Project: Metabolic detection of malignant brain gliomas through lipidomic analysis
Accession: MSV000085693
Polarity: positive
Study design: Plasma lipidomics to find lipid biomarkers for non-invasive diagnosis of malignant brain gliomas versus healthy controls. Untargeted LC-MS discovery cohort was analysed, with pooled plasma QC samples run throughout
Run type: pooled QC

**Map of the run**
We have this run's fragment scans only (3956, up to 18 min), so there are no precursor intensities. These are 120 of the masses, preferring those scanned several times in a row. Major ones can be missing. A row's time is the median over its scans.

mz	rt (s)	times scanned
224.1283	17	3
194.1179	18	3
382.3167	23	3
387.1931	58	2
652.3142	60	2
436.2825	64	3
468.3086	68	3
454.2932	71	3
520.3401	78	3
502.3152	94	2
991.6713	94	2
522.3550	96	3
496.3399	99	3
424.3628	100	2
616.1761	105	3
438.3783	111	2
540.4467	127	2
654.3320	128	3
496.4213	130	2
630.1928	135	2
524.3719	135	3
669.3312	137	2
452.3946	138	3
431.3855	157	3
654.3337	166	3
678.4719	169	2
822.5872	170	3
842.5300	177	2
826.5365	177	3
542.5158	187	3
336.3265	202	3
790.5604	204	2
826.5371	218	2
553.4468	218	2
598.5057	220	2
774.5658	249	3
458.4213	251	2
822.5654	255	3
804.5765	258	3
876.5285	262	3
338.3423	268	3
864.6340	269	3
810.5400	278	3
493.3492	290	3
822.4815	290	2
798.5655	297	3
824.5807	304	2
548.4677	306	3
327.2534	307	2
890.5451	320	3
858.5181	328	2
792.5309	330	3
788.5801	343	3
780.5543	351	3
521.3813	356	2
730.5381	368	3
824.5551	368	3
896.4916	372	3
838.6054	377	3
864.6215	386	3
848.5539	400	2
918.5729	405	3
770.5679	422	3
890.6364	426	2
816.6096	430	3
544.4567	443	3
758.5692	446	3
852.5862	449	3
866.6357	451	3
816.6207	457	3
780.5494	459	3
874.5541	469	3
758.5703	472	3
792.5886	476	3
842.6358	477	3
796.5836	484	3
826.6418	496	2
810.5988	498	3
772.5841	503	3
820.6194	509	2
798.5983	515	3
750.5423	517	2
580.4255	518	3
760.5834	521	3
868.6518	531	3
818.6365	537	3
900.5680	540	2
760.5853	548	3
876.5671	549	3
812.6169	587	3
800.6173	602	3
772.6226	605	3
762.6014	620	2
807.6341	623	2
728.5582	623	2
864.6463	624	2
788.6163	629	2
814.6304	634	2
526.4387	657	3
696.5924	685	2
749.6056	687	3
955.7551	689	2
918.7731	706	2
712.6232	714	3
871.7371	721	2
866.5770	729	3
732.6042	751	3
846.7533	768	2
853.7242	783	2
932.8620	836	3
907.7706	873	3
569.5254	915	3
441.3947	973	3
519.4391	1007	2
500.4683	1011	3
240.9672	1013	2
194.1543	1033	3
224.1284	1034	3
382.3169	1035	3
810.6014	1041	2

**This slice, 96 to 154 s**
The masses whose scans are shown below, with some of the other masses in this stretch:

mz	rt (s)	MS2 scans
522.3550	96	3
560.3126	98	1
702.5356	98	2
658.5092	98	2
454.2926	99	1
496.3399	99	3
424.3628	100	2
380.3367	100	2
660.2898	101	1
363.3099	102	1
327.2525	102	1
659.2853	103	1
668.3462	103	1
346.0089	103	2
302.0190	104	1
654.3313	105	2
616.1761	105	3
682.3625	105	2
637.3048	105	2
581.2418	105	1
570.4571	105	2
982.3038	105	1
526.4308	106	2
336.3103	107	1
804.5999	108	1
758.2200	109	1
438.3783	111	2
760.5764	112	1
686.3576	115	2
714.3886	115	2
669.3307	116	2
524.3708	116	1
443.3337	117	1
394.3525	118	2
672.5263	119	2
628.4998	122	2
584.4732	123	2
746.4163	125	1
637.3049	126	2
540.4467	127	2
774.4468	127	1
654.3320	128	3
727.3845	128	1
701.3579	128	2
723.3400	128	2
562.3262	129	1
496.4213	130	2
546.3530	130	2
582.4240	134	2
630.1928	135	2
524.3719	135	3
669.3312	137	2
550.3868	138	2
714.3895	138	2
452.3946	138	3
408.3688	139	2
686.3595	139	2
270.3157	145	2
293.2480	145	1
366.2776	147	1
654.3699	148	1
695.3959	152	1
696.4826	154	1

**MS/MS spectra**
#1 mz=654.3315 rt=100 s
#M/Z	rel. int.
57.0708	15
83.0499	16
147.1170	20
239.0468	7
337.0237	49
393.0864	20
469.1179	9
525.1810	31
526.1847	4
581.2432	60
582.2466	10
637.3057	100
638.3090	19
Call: [M+NH4]+ of C33H50O8P2; best candidate, uncertain: CC(C)(C)c1ccc(OP2(=O)OCC3(CO2)COP(=O)(Oc2ccc(C(C)(C)C)cc2C(C)(C)C)OC3)c(C(C)(C)C)c1.
Structure candidates for C33H50O8P2 [M+NH4]+, most likely first:
CC(C)(C)c1ccc(OP2(=O)OCC3(CO2)COP(=O)(Oc2ccc(C(C)(C)C)cc2C(C)(C)C)OC3)c(C(C)(C)C)c1 0.64
none of these 0.36

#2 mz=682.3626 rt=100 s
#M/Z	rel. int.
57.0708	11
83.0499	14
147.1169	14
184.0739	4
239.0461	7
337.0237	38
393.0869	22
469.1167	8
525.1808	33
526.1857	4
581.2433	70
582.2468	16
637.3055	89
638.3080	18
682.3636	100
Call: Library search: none. No confident formula. Losses from the precursor: C2H7N to 637.3055. Low-mass fragments fit 147.1169 C11H15+, 83.0499 C5H7O+, 57.0708 C4H9+.

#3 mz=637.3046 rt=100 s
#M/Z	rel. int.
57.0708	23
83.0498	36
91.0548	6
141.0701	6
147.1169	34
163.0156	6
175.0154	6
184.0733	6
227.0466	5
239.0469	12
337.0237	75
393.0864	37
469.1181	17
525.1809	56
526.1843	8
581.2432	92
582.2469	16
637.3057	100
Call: Appears at about the same time as scan 1, and together they fit one molecule, C33H50O8P2, as [M+NH4]+ there and [M+H]+ here. So this ion is probably C33H51O8P2+.

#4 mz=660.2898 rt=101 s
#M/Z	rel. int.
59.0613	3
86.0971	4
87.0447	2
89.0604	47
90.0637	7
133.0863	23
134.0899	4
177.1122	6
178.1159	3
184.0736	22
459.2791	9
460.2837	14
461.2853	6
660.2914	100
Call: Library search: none. No confident formula. Low-mass fragments fit 89.0604 C4H9O2+, 87.0447 C4H7O2+, 86.0971 C5H12N+, 59.0613 C2H7N2+. Commonly read as 89.0604 (polyethylene glycol unit), though other structures fit.

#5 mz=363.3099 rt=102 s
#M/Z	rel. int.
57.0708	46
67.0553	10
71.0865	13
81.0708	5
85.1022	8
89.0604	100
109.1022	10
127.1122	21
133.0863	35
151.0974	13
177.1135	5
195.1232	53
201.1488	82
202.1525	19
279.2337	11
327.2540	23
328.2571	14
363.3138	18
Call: Fragment formulas: 279.2337 C18H31O2+, 195.1232 C8H19O5+, 151.0974 C6H15O4+, 127.1122 C8H15O+, 71.0865 C5H11+, 57.0708 C4H9+. The ion is C20H43O5+. Likely class: Organooxygen compounds.

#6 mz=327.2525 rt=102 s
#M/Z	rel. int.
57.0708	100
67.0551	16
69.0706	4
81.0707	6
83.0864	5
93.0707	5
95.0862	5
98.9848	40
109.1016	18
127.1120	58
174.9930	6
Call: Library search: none. No confident formula. Low-mass fragments fit 109.1016 C8H13+, 81.0707 C6H9+, 67.0551 C5H7+, 57.0708 C4H9+.

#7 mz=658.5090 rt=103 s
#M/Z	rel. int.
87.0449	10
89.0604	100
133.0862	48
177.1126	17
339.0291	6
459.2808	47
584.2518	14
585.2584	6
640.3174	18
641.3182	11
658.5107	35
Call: Ion C33H72NO11+, likely [M+NH4]+ of C33H68O11; structure open.
Structure candidates for C33H68O11 [M+NH4]+, most likely first:
C13-Alcohol-10-ethoxylate, CCCCCCCCCCCCCOCCOCCOCCOCCOCCOCCOCCOCCOCCOCCO 0.22
CCCCCCCCCCCC(C)OCCOCCOCCOCCOCCOCCOCCOCCOCCOCCO 0.20
CC(C)CCCCCCCCCCOCCOCCOCCOCCOCCOCCOCCOCCOCCOCCO 0.05
none of these 0.53

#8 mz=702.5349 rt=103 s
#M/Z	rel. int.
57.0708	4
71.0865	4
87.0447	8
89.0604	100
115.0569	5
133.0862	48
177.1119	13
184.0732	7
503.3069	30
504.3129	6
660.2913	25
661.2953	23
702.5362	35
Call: Ion C35H76NO12+, likely [M+NH4]+ of C35H72O12; structure open. Likely class: Organooxygen compounds. This scan alone may not settle the call.
Structure candidates for C35H72O12 [M+NH4]+, most likely first:
CCCCCCCCCCCCCOCCOCCOCCOCCOCCOCCOCCOCCOCCOCCOCCO 0.41
CC(C)CCCCCCCCCCOCCOCCOCCOCCOCCOCCOCCOCCOCCOCCOCCO 0.03
none of these 0.56

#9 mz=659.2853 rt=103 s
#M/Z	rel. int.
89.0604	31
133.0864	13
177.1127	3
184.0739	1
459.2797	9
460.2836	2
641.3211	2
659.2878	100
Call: Comes out with scan 1, and together they fit one molecule, C33H50O8P2, as [M+NH4]+ there and [M+Na]+ here. [M+Na]+ of C33H50O8P2; best candidate, uncertain: CC(C)(C)c1ccc(OP2(=O)OCC3(CO2)COP(=O)(Oc2ccc(C(C)(C)C)cc2C(C)(C)C)OC3)c(C(C)(C)C)c1. Another ion of the same compound would help confirm this.

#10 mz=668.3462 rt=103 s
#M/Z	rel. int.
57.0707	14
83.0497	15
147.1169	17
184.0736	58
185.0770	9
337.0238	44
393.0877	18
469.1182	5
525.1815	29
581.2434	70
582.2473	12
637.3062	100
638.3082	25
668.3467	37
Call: Ion formula probably C34H56NO8P2+. Another ion of the same compound would help confirm this.

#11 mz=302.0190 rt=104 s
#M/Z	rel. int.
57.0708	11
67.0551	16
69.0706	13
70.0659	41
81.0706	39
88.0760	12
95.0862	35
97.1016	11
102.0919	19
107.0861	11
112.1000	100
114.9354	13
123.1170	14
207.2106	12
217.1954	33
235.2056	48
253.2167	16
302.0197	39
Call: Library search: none. No confident formula. Low-mass fragments fit 95.0862 C7H11+, 81.0706 C6H9+, 70.0659 C4H8N+, 69.0706 C5H9+, 67.0551 C5H7+. Commonly read as 70.0659 (proline immonium), though other structures fit.

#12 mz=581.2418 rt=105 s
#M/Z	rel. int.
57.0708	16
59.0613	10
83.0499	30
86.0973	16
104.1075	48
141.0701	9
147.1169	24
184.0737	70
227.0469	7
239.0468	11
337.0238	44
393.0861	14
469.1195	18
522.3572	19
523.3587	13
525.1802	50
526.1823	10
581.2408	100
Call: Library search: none. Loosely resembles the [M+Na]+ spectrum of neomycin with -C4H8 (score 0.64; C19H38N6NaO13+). No confident formula. Losses from the precursor: C4H8 to 525.1802. Low-mass fragments fit 147.1169 C11H15+, 104.1075 C5H14NO+, 86.0973 C5H12N+, 83.0499 C5H7O+, 57.0708 C4H9+. Commonly read as 104.1075 (choline), though other structures fit.

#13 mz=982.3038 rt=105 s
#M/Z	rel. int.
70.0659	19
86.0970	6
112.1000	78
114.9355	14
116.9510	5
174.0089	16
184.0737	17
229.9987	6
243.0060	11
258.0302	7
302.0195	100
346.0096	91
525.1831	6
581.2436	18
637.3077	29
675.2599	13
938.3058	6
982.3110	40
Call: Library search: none. No confident formula. Low-mass fragments fit 86.0970 C5H12N+, 70.0659 C4H8N+. Commonly read as 70.0659 (proline immonium), though other structures fit.

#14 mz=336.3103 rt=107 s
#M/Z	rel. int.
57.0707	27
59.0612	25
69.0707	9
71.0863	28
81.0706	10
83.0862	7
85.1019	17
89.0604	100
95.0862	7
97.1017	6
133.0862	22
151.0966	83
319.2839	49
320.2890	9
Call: [M+NH4]+ of C18H38O4; probably Triethylene Glycol Monododecyl Ether, CCCCCCCCCCCCOCCOCCOCCO or a near isomer.

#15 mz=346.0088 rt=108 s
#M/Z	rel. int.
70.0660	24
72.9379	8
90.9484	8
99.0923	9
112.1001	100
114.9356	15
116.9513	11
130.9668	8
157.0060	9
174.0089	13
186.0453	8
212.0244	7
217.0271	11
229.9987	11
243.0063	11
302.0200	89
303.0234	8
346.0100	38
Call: Probably not a sample metabolite as such: iron adduct ion, FeC10H14N2O8+. This scan alone may not settle the call.

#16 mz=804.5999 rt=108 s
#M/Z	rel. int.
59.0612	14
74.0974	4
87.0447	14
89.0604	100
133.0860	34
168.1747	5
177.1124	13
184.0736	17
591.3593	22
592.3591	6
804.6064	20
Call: Ion formula probably C40H86NO14+. This scan alone may not settle the call.
Structure candidates for C40H82O14 [M+NH4]+, most likely first:
CCCCCCCCCCCCCCOCCOCCOCCOCCOCCOCCOCCOCCOCCOCCOCCOCCOCCO 0.28
none of these 0.72

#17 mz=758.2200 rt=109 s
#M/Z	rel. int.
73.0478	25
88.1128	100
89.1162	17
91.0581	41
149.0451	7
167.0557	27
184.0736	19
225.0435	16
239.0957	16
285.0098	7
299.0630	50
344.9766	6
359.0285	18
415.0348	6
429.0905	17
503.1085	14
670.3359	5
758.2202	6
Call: Likely siloxane background ion.

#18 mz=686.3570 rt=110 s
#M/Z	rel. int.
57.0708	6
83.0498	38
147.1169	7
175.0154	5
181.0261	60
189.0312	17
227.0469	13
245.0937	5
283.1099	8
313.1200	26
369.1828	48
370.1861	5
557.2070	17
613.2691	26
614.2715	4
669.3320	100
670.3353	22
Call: Peaks explained: 669.3320 C34H55O9P2+, 181.0261 C5H10O5P+. Ion C34H58NO9P2+, likely [M+NH4]+ of C34H54O9P2; structure open.

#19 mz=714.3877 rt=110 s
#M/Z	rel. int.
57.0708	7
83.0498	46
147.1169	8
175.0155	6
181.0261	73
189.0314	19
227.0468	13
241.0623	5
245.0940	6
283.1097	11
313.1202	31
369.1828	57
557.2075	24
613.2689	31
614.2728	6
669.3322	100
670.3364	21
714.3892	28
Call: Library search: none. No confident formula. Losses from the precursor: C2H7N to 669.3322. Low-mass fragments fit 147.1169 C11H15+, 83.0498 C5H7O+, 57.0708 C4H9+.

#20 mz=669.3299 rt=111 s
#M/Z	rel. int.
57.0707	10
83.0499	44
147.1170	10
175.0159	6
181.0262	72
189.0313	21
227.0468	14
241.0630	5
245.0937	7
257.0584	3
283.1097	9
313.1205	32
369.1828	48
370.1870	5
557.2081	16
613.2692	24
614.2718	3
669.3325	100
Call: Elutes with scan 18, and the two masses fit one molecule, C34H54O9P2, as [M+NH4]+ there and [M+H]+ here. The ion is then C34H55O9P2+.
Structure candidates for C34H54O9P2 [M+H]+, most likely first:
COP(=O)(OCC1(CO)COP(=O)(Oc2ccc(C(C)(C)C)cc2C(C)(C)C)OC1)Oc1ccc(C(C)(C)C)cc1C(C)(C)C (in silico) 0.19
none of these 0.81

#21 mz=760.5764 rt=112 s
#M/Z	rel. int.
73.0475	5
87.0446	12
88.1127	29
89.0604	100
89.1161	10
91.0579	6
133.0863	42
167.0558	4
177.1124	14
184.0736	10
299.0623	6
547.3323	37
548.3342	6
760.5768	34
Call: Ion formula probably C38H82NO13+. Likely class: Organooxygen compounds. This scan alone may not settle the call.

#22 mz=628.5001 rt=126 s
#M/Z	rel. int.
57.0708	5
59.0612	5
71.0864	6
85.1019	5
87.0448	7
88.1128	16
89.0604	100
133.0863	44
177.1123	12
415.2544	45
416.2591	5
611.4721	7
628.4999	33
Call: Ion formula probably C32H70NO10+.

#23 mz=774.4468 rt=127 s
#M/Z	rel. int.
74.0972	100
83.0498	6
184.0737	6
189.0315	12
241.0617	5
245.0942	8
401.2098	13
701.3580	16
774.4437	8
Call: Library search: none. No confident formula. Low-mass fragments fit 83.0498 C5H7O+, 74.0972 C4H12N+.

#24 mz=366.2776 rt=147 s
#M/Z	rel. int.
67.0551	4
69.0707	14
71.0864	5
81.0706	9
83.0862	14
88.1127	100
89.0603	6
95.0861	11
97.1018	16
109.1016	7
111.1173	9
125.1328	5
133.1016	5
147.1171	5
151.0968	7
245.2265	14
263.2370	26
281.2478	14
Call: The ion is C19H41ClNO3+. Another ion of the same compound would help confirm this.

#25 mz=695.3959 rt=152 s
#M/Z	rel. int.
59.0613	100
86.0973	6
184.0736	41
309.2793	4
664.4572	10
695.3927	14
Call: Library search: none. No confident formula. Low-mass fragments fit 86.0973 C5H12N+, 59.0613 C2H7N2+.

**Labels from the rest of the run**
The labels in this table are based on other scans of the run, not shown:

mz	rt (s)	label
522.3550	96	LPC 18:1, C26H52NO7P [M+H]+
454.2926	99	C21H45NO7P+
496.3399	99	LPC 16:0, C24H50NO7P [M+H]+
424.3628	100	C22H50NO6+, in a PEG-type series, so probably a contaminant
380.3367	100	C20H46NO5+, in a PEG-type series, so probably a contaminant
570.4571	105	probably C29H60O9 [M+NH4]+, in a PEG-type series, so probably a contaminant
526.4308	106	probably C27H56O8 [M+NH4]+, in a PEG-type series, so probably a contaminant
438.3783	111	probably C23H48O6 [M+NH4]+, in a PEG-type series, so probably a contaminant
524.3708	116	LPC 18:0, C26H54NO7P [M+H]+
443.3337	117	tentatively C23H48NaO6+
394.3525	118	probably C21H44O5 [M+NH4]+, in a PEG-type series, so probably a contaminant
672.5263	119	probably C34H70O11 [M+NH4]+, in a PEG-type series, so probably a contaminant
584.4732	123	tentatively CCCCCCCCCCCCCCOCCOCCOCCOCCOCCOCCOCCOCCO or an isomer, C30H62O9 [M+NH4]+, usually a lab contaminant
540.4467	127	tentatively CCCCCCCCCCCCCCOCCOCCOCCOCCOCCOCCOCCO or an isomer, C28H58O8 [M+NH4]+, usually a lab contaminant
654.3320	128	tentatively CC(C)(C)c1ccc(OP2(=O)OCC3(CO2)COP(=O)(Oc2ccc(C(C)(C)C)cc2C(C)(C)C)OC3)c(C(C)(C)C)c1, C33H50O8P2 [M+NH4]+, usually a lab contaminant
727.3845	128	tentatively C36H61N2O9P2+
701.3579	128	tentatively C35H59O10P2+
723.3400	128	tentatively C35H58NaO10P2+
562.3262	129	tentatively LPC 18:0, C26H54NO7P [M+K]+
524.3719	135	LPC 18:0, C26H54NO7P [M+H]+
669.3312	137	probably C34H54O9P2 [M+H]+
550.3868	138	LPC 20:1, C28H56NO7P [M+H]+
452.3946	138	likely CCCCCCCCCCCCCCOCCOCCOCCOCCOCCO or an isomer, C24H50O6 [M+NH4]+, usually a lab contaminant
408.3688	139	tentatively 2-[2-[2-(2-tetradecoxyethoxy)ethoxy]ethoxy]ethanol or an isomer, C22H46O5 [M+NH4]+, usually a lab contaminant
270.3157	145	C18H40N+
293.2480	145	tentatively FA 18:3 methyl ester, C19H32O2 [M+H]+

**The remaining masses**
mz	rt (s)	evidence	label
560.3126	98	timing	probably [M+K]+ of the molecule that gives 522.3550 (LPC 18:1)
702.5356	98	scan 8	probably C35H72O12 [M+NH4]+
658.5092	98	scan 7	probably C33H68O11 [M+NH4]+
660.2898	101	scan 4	unknown
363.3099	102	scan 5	C20H43O5+
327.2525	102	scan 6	unknown
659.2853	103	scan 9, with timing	probably [M+Na]+ of the molecule that gives 654.3313 (C33H50O8P2), usually a lab contaminant
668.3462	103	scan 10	tentatively C34H56NO8P2+
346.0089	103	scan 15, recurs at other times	probably an iron adduct ion (perhaps background, or a peak's tail)
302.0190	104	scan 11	unknown
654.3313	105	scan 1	tentatively CC(C)(C)c1ccc(OP2(=O)OCC3(CO2)COP(=O)(Oc2ccc(C(C)(C)C)cc2C(C)(C)C)OC3)c(C(C)(C)C)c1, C33H50O8P2 [M+NH4]+, usually a lab contaminant
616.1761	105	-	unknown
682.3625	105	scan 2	unknown
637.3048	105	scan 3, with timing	probably [M+H]+ of the molecule that gives 654.3313 (C33H50O8P2), usually a lab contaminant
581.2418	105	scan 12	unknown
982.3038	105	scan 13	unknown
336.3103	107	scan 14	likely Triethylene Glycol Monododecyl Ether or an isomer, C18H38O4 [M+NH4]+, usually a lab contaminant
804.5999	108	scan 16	tentatively C40H86NO14+, in a PEG-type series, so probably a contaminant
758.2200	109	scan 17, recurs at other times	probably a siloxane background ion (perhaps background, or a peak's tail)
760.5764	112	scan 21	tentatively C38H82NO13+, in a PEG-type series, so probably a contaminant
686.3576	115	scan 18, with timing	probably [M+NH4]+ of the molecule that gives 669.3307 (C34H54O9P2)
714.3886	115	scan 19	unknown
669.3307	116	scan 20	probably C34H54O9P2 [M+H]+
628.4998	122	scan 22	tentatively C32H70NO10+, in a PEG-type series, so probably a contaminant
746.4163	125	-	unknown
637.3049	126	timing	probably [M+H]+ of the molecule that gives 654.3320 (C33H50O8P2), usually a lab contaminant
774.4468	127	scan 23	unknown
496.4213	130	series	likely an ethoxylated polymer, one of a series with steps of C2H4O
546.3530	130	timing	probably [M+Na]+ of the molecule that gives 524.3719 (LPC 18:0)
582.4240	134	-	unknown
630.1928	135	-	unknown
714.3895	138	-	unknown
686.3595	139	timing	probably [M+NH4]+ of the molecule that gives 669.3312 (C34H54O9P2)
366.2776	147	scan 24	probably C19H41ClNO3+
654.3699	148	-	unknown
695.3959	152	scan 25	unknown
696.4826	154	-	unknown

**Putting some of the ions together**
- At 96 s, 2 masses probably come from one molecule, LPC 18:1 (C26H52NO7P): 522.3550 [M+H]+ and 560.3126 [M+K]+.
- At 105 s, 3 masses probably come from one molecule, tentatively CC(C)(C)c1ccc(OP2(=O)OCC3(CO2)COP(=O)(Oc2ccc(C(C)(C)C)cc2C(C)(C)C)OC3)c(C(C)(C)C)c1 (C33H50O8P2), usually a lab contaminant: 654.3313 [M+NH4]+, 637.3048 [M+H]+ and 659.2853 [M+Na]+.
- At 116 s, 2 masses probably come from one molecule, C34H54O9P2: 669.3307 [M+H]+ and 686.3576 [M+NH4]+.
- At 128 s, 2 masses probably come from one molecule, tentatively CC(C)(C)c1ccc(OP2(=O)OCC3(CO2)COP(=O)(Oc2ccc(C(C)(C)C)cc2C(C)(C)C)OC3)c(C(C)(C)C)c1 (C33H50O8P2), usually a lab contaminant: 654.3320 [M+NH4]+ and 637.3049 [M+H]+.
- At 135 s, 2 masses probably come from one molecule, LPC 18:0 (C26H54NO7P): 524.3719 [M+H]+ and 546.3530 [M+Na]+.
- At 137 s, 2 masses probably come from one molecule, C34H54O9P2: 669.3312 [M+H]+ and 686.3595 [M+NH4]+.